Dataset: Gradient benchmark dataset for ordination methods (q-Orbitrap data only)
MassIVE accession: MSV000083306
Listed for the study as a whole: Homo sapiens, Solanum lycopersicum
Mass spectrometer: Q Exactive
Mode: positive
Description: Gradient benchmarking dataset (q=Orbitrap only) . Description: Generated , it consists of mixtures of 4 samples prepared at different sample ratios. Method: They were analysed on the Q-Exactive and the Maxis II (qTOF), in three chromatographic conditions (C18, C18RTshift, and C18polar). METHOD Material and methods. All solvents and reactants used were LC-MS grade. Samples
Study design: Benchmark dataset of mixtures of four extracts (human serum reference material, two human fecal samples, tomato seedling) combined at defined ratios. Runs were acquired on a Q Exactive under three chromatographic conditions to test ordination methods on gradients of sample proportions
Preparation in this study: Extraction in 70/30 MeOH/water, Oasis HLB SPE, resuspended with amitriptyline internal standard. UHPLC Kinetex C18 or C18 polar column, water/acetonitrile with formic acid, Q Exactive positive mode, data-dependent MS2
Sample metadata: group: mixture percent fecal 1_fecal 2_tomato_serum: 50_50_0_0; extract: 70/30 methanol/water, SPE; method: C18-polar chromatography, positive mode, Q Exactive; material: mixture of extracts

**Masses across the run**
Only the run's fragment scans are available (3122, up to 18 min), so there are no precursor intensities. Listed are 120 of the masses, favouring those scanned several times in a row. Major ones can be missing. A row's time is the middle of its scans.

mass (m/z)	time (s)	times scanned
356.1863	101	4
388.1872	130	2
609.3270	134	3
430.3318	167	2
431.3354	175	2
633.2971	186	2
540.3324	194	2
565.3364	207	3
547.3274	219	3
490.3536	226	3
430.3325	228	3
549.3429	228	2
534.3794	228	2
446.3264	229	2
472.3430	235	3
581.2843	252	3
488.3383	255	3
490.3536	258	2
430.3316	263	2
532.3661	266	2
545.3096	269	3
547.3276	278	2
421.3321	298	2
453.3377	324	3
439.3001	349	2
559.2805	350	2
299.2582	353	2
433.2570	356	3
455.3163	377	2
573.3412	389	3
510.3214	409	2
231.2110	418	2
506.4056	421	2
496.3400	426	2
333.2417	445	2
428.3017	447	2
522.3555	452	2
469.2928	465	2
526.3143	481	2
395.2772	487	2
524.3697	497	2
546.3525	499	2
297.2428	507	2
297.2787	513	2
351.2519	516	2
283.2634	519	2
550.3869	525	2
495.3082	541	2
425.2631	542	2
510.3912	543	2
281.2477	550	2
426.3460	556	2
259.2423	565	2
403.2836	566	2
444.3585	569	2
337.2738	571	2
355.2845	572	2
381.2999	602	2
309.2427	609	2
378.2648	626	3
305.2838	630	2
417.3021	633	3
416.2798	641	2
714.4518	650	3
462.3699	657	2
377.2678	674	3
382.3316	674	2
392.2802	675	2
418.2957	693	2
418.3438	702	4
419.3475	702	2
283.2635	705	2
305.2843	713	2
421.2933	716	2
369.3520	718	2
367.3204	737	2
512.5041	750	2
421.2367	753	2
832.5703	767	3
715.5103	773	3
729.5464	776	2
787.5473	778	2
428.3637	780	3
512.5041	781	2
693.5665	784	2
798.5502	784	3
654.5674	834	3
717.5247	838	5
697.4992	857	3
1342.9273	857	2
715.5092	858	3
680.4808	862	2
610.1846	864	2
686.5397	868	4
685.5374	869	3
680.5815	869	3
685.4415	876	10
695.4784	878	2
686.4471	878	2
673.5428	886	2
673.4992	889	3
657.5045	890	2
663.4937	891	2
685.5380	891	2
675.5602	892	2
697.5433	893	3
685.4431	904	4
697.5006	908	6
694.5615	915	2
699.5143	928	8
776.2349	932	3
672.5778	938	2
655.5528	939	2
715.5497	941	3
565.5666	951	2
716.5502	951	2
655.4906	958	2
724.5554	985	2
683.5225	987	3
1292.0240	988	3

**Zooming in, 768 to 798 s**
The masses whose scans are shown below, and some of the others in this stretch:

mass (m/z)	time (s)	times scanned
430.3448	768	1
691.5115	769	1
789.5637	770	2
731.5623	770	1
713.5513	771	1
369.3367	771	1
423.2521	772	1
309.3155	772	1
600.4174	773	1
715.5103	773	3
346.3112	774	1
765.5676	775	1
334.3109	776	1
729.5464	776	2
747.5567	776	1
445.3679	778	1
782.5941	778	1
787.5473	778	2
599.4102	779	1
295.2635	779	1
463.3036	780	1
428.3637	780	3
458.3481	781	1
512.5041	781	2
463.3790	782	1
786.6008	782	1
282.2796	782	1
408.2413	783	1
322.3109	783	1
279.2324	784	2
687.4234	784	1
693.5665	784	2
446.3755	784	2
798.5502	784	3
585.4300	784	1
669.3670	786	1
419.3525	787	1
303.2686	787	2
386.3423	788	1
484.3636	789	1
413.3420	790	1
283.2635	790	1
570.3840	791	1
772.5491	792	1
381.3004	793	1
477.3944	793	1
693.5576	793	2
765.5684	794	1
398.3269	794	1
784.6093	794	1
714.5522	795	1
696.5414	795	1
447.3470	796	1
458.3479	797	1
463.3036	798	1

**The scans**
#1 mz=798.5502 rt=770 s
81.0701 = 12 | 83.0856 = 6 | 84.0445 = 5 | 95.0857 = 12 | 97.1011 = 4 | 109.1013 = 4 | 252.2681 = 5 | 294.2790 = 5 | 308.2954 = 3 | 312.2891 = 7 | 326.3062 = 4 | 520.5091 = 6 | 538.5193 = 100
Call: Probably PI-Cer 34:0;O3, C40H80NO12P, as [M+H]+. (p = 0.71).
Peak formulas, by exact mass: 81.0701 = C6H9+; 83.0856 = C6H11+; 84.0445 = C4H6NO+; 95.0857 = C7H11+; 109.1013 = C8H13+; 252.2681 = C17H34N+; 294.2790 = C19H36NO+; 312.2891 = C19H38NO2+; 326.3062 = C20H40NO2+; 520.5091 = C34H66NO2+; 538.5193 = C34H68NO3+

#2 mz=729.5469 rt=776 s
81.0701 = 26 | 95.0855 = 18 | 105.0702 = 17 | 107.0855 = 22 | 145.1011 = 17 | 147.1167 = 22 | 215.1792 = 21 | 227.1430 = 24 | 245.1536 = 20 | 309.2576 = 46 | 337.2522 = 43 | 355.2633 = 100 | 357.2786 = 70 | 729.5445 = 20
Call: Tentative formulas, best first: C48H73O5+, score 0.52. Top candidate: [M+H]+ of C48H72O5. Assuming C48H73O5+: assigned ions: 357.2786 C24H37O2+, 355.2633 C24H35O2+, 337.2522 C24H33O+, 309.2576 C23H33+, 245.1536 C16H21O2+, 227.1430 C16H19O+, 215.1792 C16H23+, 147.1167 C11H15+, 145.1011 C11H13+, 107.0855 C8H11+, 105.0702 C8H9+, 95.0855 C7H11+, 81.0701 C6H9+. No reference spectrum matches.

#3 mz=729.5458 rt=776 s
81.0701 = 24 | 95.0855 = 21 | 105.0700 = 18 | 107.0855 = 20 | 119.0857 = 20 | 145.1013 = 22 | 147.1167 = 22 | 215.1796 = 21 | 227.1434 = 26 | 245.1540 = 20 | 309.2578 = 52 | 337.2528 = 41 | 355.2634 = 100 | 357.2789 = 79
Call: Tentative formulas, best first: C48H73O5+, score 0.72; C41H78O8P+, score 0.11. Top candidate: [M+H]+ of C48H72O5. Assuming C48H73O5+: fragment formulas: 357.2789 C24H37O2+, 355.2634 C24H35O2+, 337.2528 C24H33O+, 309.2578 C23H33+, 245.1540 C16H21O2+, 227.1434 C16H19O+, 215.1796 C16H23+, 147.1167 C11H15+, 145.1013 C11H13+, 119.0857 C9H11+, 107.0855 C8H11+, 105.0700 C8H9+, 95.0855 C7H11+, 81.0701 C6H9+. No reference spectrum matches.

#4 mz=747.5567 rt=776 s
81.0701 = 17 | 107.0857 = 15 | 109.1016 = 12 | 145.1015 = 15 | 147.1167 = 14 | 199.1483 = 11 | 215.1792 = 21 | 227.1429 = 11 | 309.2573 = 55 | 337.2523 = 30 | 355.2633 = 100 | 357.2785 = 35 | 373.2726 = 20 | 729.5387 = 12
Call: Tentative formulas, best first: C48H75O6+, score 0.70; C40H81N2O6P2+, score 0.24. Top candidate: [M+H]+ of C48H74O6. Assuming C48H75O6+: peaks explained: 373.2726 C24H37O3+, 357.2785 C24H37O2+, 355.2633 C24H35O2+, 337.2523 C24H33O+, 309.2573 C23H33+, 227.1429 C16H19O+, 215.1792 C16H23+, 199.1483 C15H19+, 147.1167 C11H15+, 145.1015 C11H13+, 109.1016 C8H13+, 107.0857 C8H11+, 81.0701 C6H9+. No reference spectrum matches. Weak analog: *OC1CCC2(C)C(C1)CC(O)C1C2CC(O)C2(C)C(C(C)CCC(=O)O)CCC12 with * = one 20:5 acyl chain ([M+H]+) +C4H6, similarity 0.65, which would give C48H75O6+.

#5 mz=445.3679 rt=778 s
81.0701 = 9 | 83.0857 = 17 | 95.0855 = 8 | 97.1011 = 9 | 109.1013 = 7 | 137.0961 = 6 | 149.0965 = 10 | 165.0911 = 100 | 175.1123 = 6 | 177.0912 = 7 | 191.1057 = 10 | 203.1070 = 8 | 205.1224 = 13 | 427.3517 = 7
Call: Likely formula C29H48O3 ([M+H]+, ion C29H49O3+). (p = 0.72). Class: Prenol lipids.
Chance of each structure for C29H48O3 [M+H]+: 0.09 Cc1c(C)c2c(c(C)c1O)CC(=O)C(C)(CCCC(C)CCCC(C)CCCC(C)C)O2; 0.07 Cc1c(C)c2c(c(C)c1O)CCC(C)(CCCC(C)CCCC(C)CCCC1(C)CO1)O2 (in silico); 0.03 Cc1c(C)c2c(c(C)c1O)CCC(C)(CCCC(C)CCCC(C)CCC1OC1(C)C)O2 (in silico); 0.81 none of these
Peak formulas, by exact mass: 81.0701 = C6H9+; 83.0857 = C6H11+; 95.0855 = C7H11+; 97.1011 = C7H13+; 109.1013 = C8H13+; 137.0961 = C9H13O+; 149.0965 = C10H13O+; 165.0911 = C10H13O2+; 175.1123 = C12H15O+; 177.0912 = C11H13O2+; 203.1070 = C13H15O2+; 205.1224 = C13H17O2+

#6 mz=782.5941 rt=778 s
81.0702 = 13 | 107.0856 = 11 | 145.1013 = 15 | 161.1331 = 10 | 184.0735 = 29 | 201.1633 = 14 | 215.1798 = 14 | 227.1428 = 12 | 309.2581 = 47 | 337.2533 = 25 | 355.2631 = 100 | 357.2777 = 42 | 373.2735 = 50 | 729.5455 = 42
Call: Likely formula C48H76O7 ([M+NH4]+, ion C48H80NO7+). (p = 0.72).
Chance of each structure for C48H76O7 [M+NH4]+: 0.18 CC(CCC(=O)OC1CCC2(C)C(CCC3C2CC(O)C2(C)C(C(C)CCC(=O)O)CCC32)C1)C1CCC2C3CCC4CC(O)CCC4(C)C3CC(=O)C12C; 0.06 CC(CCC(=O)OC1CCC2(C)C(C1)CC(O)C1C2CCC2(C)C(C(C)CCC(=O)O)CCC12)C1CCC2C3C(=O)CC4CC(O)CCC4(C)C3CCC12C; 0.76 none of these
Peak formulas, by exact mass: 81.0702 = C6H9+; 107.0856 = C8H11+; 145.1013 = C11H13+; 161.1331 = C12H17+; 201.1633 = C15H21+; 215.1798 = C16H23+; 227.1428 = C16H19O+; 309.2581 = C23H33+; 337.2533 = C24H33O+; 355.2631 = C24H35O2+; 373.2735 = C24H37O3+; 729.5455 = C48H73O5+ loss of 2 H2O + NH3

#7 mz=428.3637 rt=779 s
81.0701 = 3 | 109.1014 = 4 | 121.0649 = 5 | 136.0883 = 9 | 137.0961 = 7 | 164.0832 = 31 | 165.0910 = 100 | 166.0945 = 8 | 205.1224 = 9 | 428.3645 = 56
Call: Fragments with one fitting formula: 137.0961 C9H13O+, 121.0649 C8H9O+. Formula: undetermined. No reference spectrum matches.

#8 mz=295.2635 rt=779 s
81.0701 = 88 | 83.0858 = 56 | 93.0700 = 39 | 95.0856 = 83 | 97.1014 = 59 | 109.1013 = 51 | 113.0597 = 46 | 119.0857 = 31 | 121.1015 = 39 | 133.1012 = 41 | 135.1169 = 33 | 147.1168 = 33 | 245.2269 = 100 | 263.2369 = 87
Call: Tentatively the lipid FA 18:1;O methyl ester (C19H36O3, [M+H-H2O]+). (p = 0.64).
Peak formulas, by exact mass: 81.0701 = C6H9+; 83.0858 = C6H11+; 93.0700 = C7H9+; 95.0856 = C7H11+; 97.1014 = C7H13+; 109.1013 = C8H13+; 113.0597 = C6H9O2+; 119.0857 = C9H11+; 133.1012 = C10H13+; 147.1168 = C11H15+; 245.2269 = C18H29+; 263.2369 = C18H31O+ loss of CH4O

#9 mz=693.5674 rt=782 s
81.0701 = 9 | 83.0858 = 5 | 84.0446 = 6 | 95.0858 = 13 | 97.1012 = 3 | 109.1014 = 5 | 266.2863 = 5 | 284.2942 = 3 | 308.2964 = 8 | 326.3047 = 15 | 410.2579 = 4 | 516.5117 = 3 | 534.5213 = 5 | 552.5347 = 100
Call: Fragments with one fitting formula: 109.1014 C8H13+, 95.0858 C7H11+, 84.0446 C4H6NO+, 81.0701 C6H9+. Formula: undetermined. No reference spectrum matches.

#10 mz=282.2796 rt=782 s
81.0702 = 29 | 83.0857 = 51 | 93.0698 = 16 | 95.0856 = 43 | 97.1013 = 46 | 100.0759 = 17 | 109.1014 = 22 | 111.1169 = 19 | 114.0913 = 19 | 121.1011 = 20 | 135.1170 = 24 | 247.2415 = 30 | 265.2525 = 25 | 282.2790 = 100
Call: Tentatively the lipid FA 18:1 amide (C18H35NO, [M+H]+). (p = 0.52).
Peak formulas, by exact mass: 81.0702 = C6H9+; 83.0857 = C6H11+; 93.0698 = C7H9+; 95.0856 = C7H11+; 97.1013 = C7H13+; 100.0759 = C5H10NO+; 109.1014 = C8H13+; 111.1169 = C8H15+; 114.0913 = C6H12NO+; 247.2415 = C18H31+ loss of H2O + NH3; 265.2525 = C18H33O+ loss of NH3; 282.2790 = precursor

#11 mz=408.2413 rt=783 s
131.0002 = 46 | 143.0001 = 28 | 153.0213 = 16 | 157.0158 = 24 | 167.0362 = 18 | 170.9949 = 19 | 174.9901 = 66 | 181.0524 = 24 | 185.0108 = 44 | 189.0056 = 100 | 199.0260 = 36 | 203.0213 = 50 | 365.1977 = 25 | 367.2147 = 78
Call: Formula: undetermined. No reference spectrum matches.

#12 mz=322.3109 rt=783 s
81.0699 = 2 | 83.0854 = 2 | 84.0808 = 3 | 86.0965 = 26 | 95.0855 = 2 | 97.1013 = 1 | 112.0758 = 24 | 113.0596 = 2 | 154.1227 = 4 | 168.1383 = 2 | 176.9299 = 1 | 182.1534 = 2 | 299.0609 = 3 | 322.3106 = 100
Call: Tentatively the lipid FA 16:1 amide of piperidine (C21H39NO, [M+H]+). (p = 0.65).
Peak formulas, by exact mass: 81.0699 = C6H9+; 83.0854 = C6H11+; 84.0808 = C5H10N+; 86.0965 = C5H12N+; 95.0855 = C7H11+; 97.1013 = C7H13+; 112.0758 = C6H10NO+; 154.1227 = C9H16NO+; 168.1383 = C10H18NO+; 182.1534 = C11H20NO+; 322.3106 = precursor

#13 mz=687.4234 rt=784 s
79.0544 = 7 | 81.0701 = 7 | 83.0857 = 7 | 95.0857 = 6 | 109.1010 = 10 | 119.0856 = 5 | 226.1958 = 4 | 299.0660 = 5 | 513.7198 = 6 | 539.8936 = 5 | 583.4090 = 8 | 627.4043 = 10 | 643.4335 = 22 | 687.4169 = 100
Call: Losses from the precursor: CO2 to 643.4335. Fragments with one fitting formula: 119.0856 C9H11+, 109.1010 C8H13+, 95.0857 C7H11+, 83.0857 C6H11+, 81.0701 C6H9+, 79.0544 C6H7+. Formula: undetermined. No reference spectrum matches.

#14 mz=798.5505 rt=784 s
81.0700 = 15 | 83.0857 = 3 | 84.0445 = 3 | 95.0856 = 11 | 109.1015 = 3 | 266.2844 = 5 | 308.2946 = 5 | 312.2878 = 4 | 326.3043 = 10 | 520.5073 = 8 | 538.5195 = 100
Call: Probably PI-Cer 34:0;O3, C40H80NO12P, as [M+H]+. (p = 0.73).
Peak formulas, by exact mass: 81.0700 = C6H9+; 95.0856 = C7H11+; 266.2844 = C18H36N+; 308.2946 = C20H38NO+; 520.5073 = C34H66NO2+; 538.5195 = C34H68NO3+

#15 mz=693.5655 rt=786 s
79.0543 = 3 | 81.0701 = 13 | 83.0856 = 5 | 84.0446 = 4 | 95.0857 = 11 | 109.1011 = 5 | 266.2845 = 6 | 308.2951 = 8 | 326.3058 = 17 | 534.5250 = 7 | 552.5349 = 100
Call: Fragments with one fitting formula: 109.1011 C8H13+, 95.0857 C7H11+, 81.0701 C6H9+. Formula: undetermined. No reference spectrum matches.

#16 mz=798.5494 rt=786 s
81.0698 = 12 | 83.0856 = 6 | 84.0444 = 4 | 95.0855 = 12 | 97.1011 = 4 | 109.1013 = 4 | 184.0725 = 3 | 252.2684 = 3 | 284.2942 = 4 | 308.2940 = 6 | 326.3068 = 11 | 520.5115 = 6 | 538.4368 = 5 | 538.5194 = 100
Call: Probably PI-Cer 34:0;O3, C40H80NO12P, as [M+H]+. (p = 0.73).
Peak formulas, by exact mass: 81.0698 = C6H9+; 83.0856 = C6H11+; 84.0444 = C4H6NO+; 95.0855 = C7H11+; 308.2940 = C20H38NO+; 538.5194 = C34H68NO3+

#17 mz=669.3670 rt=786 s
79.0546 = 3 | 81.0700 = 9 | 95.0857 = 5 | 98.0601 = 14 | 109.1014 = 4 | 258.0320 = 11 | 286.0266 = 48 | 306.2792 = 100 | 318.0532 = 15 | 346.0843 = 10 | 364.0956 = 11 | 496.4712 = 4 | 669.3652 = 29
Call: Fragments with one fitting formula: 98.0601 C5H8NO+, 95.0857 C7H11+, 81.0700 C6H9+. Formula: undetermined. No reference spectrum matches.

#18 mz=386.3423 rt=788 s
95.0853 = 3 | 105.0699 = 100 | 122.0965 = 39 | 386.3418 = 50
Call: Tentatively the lipid FA 18:1 amide of phenethylamine (C26H43NO, [M+H]+). (p = 0.54).
Peak formulas, by exact mass: 105.0699 = C8H9+; 122.0965 = C8H12N+; 386.3418 = precursor

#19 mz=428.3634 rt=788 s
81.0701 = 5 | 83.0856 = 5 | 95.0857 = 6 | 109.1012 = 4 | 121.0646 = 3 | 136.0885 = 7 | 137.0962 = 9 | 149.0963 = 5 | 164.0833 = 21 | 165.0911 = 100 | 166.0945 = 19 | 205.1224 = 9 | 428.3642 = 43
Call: Fragments with one fitting formula: 137.0962 C9H13O+, 95.0857 C7H11+, 81.0701 C6H9+. Formula: undetermined. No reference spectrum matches.

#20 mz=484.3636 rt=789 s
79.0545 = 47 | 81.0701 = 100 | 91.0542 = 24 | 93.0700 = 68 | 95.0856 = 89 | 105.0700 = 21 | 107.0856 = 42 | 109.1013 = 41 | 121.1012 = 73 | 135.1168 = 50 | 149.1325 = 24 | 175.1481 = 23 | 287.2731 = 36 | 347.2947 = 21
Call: Ion formula C27H50NO6+; adduct and structure open. (p = 1.00).
Peak formulas, by exact mass: 79.0545 = C6H7+; 81.0701 = C6H9+; 91.0542 = C7H7+; 93.0700 = C7H9+; 95.0856 = C7H11+; 105.0700 = C8H9+; 107.0856 = C8H11+; 109.1013 = C8H13+; 149.1325 = C11H17+; 175.1481 = C13H19+; 287.2731 = C21H35+; 347.2947 = C23H39O2+

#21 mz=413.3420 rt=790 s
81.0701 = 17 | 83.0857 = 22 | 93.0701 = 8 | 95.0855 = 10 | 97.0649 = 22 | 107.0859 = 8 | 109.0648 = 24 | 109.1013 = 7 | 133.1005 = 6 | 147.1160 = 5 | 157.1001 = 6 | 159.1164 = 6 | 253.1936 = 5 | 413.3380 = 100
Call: Tentative formulas, best first: C28H45O2+, score 0.84. Assuming C28H45O2+: assigned product ions: 159.1164 C12H15+, 147.1160 C11H15+, 133.1005 C10H13+, 109.1013 C8H13+, 109.0648 C7H9O+, 107.0859 C8H11+, 97.0649 C6H9O+, 95.0855 C7H11+, 93.0701 C7H9+, 83.0857 C6H11+, 81.0701 C6H9+. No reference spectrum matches.

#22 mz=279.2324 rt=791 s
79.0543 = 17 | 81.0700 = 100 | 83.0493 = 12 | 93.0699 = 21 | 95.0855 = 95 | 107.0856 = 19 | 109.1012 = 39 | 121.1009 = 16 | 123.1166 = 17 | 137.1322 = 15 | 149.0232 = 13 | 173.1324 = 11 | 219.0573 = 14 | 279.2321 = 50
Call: Level 3: C18H30O2 | [M+H]+ | FA 18:3 or isomer. Compound class: fatty acid.
Peak formulas, by exact mass: 79.0543 = C6H7+; 81.0700 = C6H9+; 93.0699 = C7H9+; 95.0855 = C7H11+; 107.0856 = C8H11+; 109.1012 = C8H13+; 123.1166 = C9H15+; 137.1322 = C10H17+; 279.2321 = precursor

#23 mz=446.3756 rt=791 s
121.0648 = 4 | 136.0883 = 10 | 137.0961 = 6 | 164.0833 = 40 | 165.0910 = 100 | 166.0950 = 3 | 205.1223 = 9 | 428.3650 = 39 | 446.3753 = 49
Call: Losses from the precursor: H2O to 428.3650. Tentative formulas, best first: C27H48N3O2+, score 0.65. Top candidate: [M+H]+ of C27H47N3O2. Assuming C27H48N3O2+: assigned ions: 428.3650 C27H46N3O+, 205.1223 C13H17O2+, 165.0910 C10H13O2+, 137.0961 C9H13O+, 121.0648 C8H9O+. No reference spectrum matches.

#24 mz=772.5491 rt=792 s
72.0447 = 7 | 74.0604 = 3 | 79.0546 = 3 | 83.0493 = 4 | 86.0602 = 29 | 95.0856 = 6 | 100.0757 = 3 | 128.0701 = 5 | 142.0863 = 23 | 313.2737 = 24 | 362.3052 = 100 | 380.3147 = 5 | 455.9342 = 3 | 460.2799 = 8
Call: Fragments with one fitting formula: 142.0863 C7H12NO2+, 95.0856 C7H11+, 86.0602 C4H8NO+, 72.0447 C3H6NO+. Formula: undetermined. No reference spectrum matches.

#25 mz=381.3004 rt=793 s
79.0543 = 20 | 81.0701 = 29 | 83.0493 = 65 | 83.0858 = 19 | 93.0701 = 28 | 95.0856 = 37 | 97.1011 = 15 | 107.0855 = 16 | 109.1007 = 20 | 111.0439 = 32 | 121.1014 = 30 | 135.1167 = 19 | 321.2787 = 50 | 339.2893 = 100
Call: Ion formula C23H41O4+; adduct and structure open. (p = 0.98).
Peak formulas, by exact mass: 79.0543 = C6H7+; 81.0701 = C6H9+; 83.0493 = C5H7O+; 83.0858 = C6H11+; 93.0701 = C7H9+; 95.0856 = C7H11+; 97.1011 = C7H13+; 107.0855 = C8H11+; 109.1007 = C8H13+; 111.0439 = C6H7O2+; 321.2787 = C21H37O2+ loss of C2H4O2; 339.2893 = C21H39O3+ loss of C2H2O

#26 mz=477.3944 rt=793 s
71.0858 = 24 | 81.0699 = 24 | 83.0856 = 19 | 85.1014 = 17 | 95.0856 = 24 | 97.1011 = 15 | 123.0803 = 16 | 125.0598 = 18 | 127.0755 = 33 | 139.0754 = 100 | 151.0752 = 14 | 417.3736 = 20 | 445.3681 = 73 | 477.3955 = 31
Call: Ion formula C30H53O4+; adduct and structure open. (p = 0.99).
Peak formulas, by exact mass: 71.0858 = C5H11+; 81.0699 = C6H9+; 83.0856 = C6H11+; 85.1014 = C6H13+; 95.0856 = C7H11+; 97.1011 = C7H13+; 123.0803 = C8H11O+; 125.0598 = C7H9O2+; 127.0755 = C7H11O2+; 139.0754 = C8H11O2+; 151.0752 = C9H11O2+; 417.3736 = C28H49O2+ loss of C2H4O2; 445.3681 = C29H49O3+ loss of CH4O; 477.3955 = precursor

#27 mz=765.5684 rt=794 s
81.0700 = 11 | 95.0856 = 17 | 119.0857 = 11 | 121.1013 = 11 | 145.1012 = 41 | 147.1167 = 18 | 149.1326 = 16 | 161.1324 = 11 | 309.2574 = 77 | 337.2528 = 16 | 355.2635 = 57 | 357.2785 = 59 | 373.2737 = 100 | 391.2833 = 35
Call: Tentative composition C48H77O7+. (p = 0.66).
Chance of each structure for C48H76O7 [M+H]+: 0.15 CC(CCC(=O)OC1CCC2(C)C(CCC3C2CC(O)C2(C)C(C(C)CCC(=O)O)CCC32)C1)C1CCC2C3CCC4CC(O)CCC4(C)C3CC(=O)C12C; 0.04 CC(CCC(=O)O)C1CCC2C3C(O)CC4CC(OC(=O)CCC(C)C5CCC6C7CCC8CC(O)CCC8(C)C7CC(=O)C56C)CCC4(C)C3CCC12C (in silico); 0.81 none of these
Peak formulas, by exact mass: 81.0700 = C6H9+; 95.0856 = C7H11+; 119.0857 = C9H11+; 145.1012 = C11H13+; 147.1167 = C11H15+; 149.1326 = C11H17+; 161.1324 = C12H17+; 309.2574 = C23H33+; 337.2528 = C24H33O+; 355.2635 = C24H35O2+; 357.2785 = C24H37O2+; 373.2737 = C24H37O3+; 391.2833 = C24H39O4+

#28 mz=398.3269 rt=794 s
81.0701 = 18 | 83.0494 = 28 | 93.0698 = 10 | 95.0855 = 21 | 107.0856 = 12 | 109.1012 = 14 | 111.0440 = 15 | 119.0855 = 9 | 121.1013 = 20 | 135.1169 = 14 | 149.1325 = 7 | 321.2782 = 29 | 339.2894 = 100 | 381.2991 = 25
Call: Ion formula C23H44NO4+; adduct and structure open. (p = 1.00).
Peak formulas, by exact mass: 81.0701 = C6H9+; 83.0494 = C5H7O+; 93.0698 = C7H9+; 95.0855 = C7H11+; 107.0856 = C8H11+; 109.1012 = C8H13+; 111.0440 = C6H7O2+; 119.0855 = C9H11+; 149.1325 = C11H17+; 321.2782 = C21H37O2+ loss of C2H7NO2; 339.2894 = C21H39O3+ loss of C2H5NO; 381.2991 = C23H41O4+ loss of NH3

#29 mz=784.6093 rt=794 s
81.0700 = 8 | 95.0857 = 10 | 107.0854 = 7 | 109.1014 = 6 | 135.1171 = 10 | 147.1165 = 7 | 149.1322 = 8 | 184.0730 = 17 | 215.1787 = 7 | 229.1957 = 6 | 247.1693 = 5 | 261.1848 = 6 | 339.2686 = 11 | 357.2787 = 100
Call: [M+NH4]+ of C48H78O7; a weak lead is CC(CCC(=O)O)C1CCC2C3C(O)CC4CC(OC(=O)CCC(C)C5CCC6C7CCC8CC(O)CCC8(C)C7CC(O)C56C)CCC4(C)C3CCC12C or something close to it. This ion alone may not settle the call. (p = 0.59).
Peak formulas, by exact mass: 81.0700 = C6H9+; 95.0857 = C7H11+; 107.0854 = C8H11+; 109.1014 = C8H13+; 147.1165 = C11H15+; 149.1322 = C11H17+; 215.1787 = C16H23+; 229.1957 = C17H25+; 247.1693 = C16H23O2+; 261.1848 = C17H25O2+; 339.2686 = C24H35O+; 357.2787 = C24H37O2+

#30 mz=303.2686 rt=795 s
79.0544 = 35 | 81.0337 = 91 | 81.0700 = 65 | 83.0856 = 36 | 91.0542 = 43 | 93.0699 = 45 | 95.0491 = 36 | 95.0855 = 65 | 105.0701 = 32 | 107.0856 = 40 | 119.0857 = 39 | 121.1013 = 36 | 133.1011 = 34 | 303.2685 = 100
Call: Ion formula C21H35O+; adduct and structure open. (p = 1.00).
Chance of each structure for C21H34O [M+H]+: 0.11 2-[(8Z,11Z)-heptadeca-8,11-dienyl]furan, CCCCCC=CCC=CCCCCCCCc1ccco1; 0.89 none of these
Peak formulas, by exact mass: 79.0544 = C6H7+; 81.0337 = C5H5O+; 81.0700 = C6H9+; 83.0856 = C6H11+; 91.0542 = C7H7+; 93.0699 = C7H9+; 95.0491 = C6H7O+; 95.0855 = C7H11+; 105.0701 = C8H9+; 107.0856 = C8H11+; 119.0857 = C9H11+; 133.1011 = C10H13+; 303.2685 = precursor

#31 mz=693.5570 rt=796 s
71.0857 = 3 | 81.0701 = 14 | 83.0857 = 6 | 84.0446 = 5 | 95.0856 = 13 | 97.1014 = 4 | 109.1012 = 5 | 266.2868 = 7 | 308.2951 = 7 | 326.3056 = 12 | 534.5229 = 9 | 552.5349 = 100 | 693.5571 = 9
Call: Likely formula C37H77N2O7P ([M+H]+, ion C37H78N2O7P+). (p = 0.96). Class: Organic phosphoric acids and derivatives.
Peak formulas, by exact mass: 81.0701 = C6H9+; 83.0857 = C6H11+; 84.0446 = C4H6NO+; 95.0856 = C7H11+; 97.1014 = C7H13+; 109.1012 = C8H13+; 308.2951 = C20H38NO+; 326.3056 = C20H40NO2+; 534.5229 = C35H68NO2+; 552.5349 = C35H70NO3+; 693.5571 = precursor

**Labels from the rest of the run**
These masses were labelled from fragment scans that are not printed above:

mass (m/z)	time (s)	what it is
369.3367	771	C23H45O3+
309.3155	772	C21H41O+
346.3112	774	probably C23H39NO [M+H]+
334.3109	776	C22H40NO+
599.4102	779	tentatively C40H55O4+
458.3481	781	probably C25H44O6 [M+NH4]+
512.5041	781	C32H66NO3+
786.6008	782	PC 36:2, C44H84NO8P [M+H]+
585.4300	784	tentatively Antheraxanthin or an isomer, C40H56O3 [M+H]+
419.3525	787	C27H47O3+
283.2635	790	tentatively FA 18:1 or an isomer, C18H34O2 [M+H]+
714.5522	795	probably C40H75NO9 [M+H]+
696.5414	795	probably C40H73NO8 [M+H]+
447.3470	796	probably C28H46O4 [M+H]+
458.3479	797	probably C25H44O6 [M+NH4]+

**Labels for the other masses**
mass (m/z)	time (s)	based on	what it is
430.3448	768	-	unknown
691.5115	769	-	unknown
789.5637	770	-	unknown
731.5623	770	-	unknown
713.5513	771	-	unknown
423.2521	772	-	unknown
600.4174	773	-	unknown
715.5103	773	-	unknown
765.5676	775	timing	probably [M+H]+ of the molecule that gives 782.5941 (C48H76O7)
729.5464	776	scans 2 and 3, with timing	probably [M+H-2H2O]+ of the molecule that gives 782.5941 (C48H76O7)
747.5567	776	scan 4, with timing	probably [M+H-H2O]+ of the molecule that gives 782.5941 (C48H76O7)
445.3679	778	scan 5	probably C29H48O3 [M+H]+
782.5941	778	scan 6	probably C48H76O7 [M+NH4]+
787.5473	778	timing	probably [M+Na]+ of the molecule that gives 782.5941 (C48H76O7)
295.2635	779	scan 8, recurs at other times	tentatively FA 18:1;O methyl ester, C19H36O3 [M+H-H2O]+ (perhaps background, or a peak's tail)
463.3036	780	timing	probably [M+Na]+ of the molecule that gives 458.3481 (C25H44O6)
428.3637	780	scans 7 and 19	unknown
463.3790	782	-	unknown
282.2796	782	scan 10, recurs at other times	tentatively FA 18:1 amide, C18H35NO [M+H]+, usually a lab contaminant (perhaps background, or a peak's tail)
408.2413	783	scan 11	unknown
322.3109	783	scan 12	tentatively FA 16:1 amide of piperidine, C21H39NO [M+H]+
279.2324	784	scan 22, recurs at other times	tentatively FA 18:3 or an isomer, C18H30O2 [M+H]+ (perhaps background, or a peak's tail)
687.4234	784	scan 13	unknown
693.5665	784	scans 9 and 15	unknown
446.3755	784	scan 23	unknown
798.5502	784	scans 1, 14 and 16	likely PI-Cer 34:0;O3, C40H80NO12P [M+H]+
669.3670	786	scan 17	unknown
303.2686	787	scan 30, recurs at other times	C21H35O+ (perhaps background, or a peak's tail)
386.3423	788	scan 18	tentatively FA 18:1 amide of phenethylamine, C26H43NO [M+H]+
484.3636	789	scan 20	C27H50NO6+
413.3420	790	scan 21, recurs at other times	unknown (perhaps background, or a peak's tail)
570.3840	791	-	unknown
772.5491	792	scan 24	unknown
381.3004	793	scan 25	C23H41O4+
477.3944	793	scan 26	C30H53O4+
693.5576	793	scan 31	probably C37H77N2O7P [M+H]+
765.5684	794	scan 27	tentatively C48H77O7+
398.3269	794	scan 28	C23H44NO4+
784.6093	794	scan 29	tentatively CC(CCC(=O)O)C1CCC2C3C(O)CC4CC(OC(=O)CCC(C)C5CCC6C7CCC8CC(O)CCC8(C)C7CC(O)C56C)CCC4(C)C3CCC12C or an isomer, C48H78O7 [M+NH4]+
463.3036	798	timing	probably [M+Na]+ of the molecule that gives 458.3479 (C25H44O6)

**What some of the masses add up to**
- At 778 s, 5 masses probably come from one molecule, C48H76O7: 782.5941 [M+NH4]+, 765.5676 [M+H]+, 787.5473 [M+Na]+, 747.5567 [M+H-H2O]+ and 729.5464 [M+H-2H2O]+.
- At 781 s, 2 masses probably come from one molecule, C25H44O6: 458.3481 [M+NH4]+ and 463.3036 [M+Na]+.
- At 797 s, 2 masses probably come from one molecule, C25H44O6: 458.3479 [M+NH4]+ and 463.3036 [M+Na]+.